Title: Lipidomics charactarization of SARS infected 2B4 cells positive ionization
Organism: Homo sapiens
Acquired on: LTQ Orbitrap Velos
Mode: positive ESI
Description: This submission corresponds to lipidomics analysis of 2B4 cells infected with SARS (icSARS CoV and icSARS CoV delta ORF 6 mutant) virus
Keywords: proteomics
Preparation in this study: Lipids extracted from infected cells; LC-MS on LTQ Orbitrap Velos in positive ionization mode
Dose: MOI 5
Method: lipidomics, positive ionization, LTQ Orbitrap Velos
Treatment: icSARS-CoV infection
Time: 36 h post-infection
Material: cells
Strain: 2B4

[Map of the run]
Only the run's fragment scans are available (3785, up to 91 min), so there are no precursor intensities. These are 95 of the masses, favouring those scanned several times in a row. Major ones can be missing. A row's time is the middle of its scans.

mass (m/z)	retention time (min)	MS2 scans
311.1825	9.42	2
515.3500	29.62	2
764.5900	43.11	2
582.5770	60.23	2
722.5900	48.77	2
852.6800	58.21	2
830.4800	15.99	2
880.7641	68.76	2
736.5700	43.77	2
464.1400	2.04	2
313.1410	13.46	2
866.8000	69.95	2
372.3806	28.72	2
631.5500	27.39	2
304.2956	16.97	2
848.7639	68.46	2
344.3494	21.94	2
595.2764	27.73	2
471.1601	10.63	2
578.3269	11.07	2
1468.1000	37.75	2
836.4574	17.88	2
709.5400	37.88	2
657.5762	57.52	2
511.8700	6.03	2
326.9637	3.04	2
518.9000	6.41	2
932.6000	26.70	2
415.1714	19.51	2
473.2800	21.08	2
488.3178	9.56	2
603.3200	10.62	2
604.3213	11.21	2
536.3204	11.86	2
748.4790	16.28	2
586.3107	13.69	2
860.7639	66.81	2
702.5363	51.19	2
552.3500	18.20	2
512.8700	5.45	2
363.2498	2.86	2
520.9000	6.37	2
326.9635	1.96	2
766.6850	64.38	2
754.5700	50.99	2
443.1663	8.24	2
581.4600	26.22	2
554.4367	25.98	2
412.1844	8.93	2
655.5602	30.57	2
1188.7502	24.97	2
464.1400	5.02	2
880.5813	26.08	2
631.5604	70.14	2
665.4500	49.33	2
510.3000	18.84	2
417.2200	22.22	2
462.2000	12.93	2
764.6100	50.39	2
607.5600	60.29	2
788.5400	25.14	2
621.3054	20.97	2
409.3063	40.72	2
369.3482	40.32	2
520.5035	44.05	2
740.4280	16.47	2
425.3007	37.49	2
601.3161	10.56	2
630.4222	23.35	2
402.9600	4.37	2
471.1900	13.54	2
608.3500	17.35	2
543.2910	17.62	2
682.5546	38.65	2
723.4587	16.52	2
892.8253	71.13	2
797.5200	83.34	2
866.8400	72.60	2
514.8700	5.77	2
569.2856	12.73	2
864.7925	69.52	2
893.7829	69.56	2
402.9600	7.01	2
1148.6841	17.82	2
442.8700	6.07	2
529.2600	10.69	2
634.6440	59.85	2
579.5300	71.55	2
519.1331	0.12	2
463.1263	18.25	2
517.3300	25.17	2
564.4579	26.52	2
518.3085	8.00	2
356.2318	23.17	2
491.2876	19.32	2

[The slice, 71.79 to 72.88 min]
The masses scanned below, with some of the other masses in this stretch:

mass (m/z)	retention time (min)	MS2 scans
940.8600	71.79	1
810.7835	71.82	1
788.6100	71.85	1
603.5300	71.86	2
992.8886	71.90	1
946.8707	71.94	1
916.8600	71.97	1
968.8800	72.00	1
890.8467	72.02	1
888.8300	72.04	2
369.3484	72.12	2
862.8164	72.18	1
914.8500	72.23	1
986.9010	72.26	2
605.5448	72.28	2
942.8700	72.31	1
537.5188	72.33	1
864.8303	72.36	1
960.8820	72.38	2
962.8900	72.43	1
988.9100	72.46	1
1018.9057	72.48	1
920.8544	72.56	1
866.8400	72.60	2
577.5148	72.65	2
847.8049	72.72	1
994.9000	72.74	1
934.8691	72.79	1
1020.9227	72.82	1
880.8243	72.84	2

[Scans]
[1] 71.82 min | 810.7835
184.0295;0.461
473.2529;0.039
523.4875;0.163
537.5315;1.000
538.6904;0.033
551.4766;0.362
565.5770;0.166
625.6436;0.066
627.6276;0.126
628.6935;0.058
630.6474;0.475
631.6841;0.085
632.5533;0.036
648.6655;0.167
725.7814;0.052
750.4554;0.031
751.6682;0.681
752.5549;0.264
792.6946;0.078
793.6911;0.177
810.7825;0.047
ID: Ion formula probably C51H104NO5+. A better scan would help confirm this.

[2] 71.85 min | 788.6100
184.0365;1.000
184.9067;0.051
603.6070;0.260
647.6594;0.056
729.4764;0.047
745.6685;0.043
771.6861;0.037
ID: Tentatively the lipid PC 36:1 (C44H86NO8P, [M+H]+). A better scan would help confirm this.
Fragment ions:
184.0365 = C4H11NO5P+

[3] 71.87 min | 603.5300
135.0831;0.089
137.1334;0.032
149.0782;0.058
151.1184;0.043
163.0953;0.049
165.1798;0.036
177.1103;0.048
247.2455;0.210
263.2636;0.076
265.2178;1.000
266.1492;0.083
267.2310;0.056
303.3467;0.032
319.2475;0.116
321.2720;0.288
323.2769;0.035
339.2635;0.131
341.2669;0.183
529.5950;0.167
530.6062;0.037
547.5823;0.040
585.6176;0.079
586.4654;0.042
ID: The ion is C39H71O4+. A better scan would help confirm this.

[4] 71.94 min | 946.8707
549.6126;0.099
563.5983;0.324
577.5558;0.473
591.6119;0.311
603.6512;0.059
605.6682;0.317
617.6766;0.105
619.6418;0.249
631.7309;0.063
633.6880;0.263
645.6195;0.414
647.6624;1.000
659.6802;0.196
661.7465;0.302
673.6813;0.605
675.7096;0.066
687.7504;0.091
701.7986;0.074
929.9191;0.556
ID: The ion is C60H116NO6+.

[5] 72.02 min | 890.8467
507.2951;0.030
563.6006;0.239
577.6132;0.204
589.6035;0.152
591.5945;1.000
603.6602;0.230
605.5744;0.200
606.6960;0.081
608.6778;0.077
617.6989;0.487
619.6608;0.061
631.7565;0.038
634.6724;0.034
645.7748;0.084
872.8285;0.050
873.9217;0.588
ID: Ion formula probably C57H112NO5+. A better scan would help confirm this.

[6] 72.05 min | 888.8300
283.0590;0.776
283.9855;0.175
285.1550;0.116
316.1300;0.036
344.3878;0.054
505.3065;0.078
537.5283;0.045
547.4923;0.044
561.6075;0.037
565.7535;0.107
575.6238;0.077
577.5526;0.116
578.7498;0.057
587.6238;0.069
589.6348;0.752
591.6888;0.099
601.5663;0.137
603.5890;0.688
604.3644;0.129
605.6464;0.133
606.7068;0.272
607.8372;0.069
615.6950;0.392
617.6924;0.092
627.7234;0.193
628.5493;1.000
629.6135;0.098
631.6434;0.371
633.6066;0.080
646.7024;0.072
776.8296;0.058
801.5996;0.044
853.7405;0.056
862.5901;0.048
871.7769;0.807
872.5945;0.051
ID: Ion formula probably C57H110NO5+.

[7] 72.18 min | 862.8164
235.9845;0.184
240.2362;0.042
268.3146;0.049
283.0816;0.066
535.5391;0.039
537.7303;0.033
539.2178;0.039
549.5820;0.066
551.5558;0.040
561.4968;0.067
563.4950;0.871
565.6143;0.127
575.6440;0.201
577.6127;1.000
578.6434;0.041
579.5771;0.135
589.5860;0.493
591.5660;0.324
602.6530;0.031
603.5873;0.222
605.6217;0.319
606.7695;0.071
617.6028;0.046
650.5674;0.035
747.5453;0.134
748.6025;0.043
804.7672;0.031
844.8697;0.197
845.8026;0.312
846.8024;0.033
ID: Ion formula probably C55H108NO5+. A better scan would help confirm this.

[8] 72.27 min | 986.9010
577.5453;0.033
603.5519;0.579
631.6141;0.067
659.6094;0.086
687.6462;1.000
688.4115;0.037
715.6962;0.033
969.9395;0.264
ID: Ion formula probably C63H120NO6+.
Fragment ions:
687.6462 = C42H87O6+
603.5519 = C36H75O6+

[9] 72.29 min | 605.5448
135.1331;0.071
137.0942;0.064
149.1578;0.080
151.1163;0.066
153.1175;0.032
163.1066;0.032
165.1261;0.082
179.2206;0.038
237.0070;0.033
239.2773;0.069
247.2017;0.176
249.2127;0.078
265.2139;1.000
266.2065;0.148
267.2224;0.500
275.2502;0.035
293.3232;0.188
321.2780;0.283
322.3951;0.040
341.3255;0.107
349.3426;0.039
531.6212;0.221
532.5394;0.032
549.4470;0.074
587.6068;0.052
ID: Ion formula probably C39H73O4+.

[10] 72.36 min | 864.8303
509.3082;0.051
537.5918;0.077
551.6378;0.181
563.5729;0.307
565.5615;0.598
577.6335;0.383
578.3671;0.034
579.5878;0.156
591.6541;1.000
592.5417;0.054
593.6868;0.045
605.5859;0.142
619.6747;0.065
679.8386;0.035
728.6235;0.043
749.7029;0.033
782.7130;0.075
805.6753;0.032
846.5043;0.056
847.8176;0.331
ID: Ion formula probably C55H110NO5+.

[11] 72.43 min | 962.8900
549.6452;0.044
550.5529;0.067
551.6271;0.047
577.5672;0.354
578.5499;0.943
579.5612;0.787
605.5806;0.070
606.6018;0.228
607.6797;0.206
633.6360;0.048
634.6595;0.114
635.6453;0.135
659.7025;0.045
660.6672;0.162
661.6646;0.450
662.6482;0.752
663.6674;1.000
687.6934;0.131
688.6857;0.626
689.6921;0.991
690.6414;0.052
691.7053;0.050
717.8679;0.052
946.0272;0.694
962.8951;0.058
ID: Ion formula probably C61H118NO6+. What was isolated is the M+2 isotope of that ion.

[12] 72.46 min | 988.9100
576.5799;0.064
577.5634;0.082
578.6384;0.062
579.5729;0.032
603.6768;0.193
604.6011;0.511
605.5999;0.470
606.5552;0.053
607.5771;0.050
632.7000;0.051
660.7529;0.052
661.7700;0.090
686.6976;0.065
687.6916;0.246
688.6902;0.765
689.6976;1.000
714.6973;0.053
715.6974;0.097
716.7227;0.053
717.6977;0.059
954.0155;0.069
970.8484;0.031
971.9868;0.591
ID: Ion formula probably C63H120NO6+. What was isolated is the M+2 isotope of that ion.

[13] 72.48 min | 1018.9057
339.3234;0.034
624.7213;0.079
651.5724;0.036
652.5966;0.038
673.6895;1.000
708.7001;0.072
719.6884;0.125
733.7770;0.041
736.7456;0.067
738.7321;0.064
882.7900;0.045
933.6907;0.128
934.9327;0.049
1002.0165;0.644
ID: Ion formula probably C67H120NO5+. This ion alone may not settle the call.

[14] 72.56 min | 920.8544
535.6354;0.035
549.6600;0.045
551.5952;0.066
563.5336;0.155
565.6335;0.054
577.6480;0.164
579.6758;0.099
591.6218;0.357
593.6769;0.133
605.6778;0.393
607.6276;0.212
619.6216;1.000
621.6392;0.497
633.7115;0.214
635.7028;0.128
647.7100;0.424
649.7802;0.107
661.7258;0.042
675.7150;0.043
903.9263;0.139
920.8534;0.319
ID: Ion formula probably C58H114NO6+.
Fragment ions:
920.8534 = C58H114NO6+ precursor
635.7028 = C44H91O+
563.5336 = C37H71O3+

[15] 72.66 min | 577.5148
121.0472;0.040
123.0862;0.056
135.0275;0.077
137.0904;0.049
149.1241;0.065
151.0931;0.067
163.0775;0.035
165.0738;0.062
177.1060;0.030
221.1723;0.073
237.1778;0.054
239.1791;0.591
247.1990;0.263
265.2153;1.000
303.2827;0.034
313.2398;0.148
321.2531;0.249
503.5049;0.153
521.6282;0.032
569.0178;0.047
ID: Ion formula probably C37H69O4+.

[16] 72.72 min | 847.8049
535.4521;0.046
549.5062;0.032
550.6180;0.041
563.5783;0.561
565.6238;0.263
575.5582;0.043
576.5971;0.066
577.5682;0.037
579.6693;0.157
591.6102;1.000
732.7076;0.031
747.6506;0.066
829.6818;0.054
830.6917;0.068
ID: Ion formula probably C55H107O5+. A better scan would help confirm this.

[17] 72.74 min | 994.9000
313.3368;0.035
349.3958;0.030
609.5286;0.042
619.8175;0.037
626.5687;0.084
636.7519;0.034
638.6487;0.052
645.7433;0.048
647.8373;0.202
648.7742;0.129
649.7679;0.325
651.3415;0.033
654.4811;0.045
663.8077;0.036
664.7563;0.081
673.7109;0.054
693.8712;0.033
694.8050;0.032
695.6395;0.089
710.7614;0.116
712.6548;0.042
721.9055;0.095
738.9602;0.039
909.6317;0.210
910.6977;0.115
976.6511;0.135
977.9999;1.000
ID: Ion formula probably C65H118NO5+. What was isolated is the M+2 isotope of that ion.

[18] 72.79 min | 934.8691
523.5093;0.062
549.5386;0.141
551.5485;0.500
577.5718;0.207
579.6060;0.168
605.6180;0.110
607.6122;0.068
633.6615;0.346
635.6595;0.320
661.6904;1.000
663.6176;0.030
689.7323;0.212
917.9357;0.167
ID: Ion formula probably C59H116NO6+. A better scan would help confirm this.

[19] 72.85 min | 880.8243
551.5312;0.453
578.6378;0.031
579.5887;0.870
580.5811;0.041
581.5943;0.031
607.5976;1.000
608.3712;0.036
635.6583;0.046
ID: The ion is C55H110NO6+. Class: Glycerolipids. A better scan would help confirm this.
Fragment ions:
607.5976 = C40H79O3+

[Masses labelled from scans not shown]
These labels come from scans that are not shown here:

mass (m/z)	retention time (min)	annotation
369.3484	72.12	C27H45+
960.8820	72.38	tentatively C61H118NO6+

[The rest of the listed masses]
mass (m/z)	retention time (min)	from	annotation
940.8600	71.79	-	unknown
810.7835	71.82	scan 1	tentatively C51H104NO5+
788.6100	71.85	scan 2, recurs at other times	tentatively PC 36:1, C44H86NO8P [M+H]+ (perhaps background, or a peak's tail)
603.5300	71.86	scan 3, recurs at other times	probably C39H71O4+ (perhaps background, or a peak's tail)
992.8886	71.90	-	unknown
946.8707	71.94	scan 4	probably C60H116NO6+
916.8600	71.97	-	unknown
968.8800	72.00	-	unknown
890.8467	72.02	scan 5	tentatively C57H112NO5+
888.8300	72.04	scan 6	tentatively C57H110NO5+
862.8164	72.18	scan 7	tentatively C55H108NO5+
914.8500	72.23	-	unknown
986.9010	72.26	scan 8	tentatively C63H120NO6+
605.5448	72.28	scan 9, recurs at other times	tentatively C39H73O4+ (perhaps background, or a peak's tail)
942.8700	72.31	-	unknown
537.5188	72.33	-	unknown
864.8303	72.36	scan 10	tentatively C55H110NO5+
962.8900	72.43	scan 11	perhaps an isotope peak of C61H118NO6+
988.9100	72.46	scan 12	perhaps an isotope peak of C63H120NO6+
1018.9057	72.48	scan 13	tentatively C67H120NO5+
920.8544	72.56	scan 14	tentatively C58H114NO6+
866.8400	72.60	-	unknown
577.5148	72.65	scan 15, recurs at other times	tentatively C37H69O4+ (perhaps background, or a peak's tail)
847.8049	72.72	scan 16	tentatively C55H107O5+
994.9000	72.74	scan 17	perhaps an isotope peak of C65H118NO5+
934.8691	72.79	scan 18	tentatively C59H116NO6+
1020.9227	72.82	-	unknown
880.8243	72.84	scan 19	probably C55H110NO6+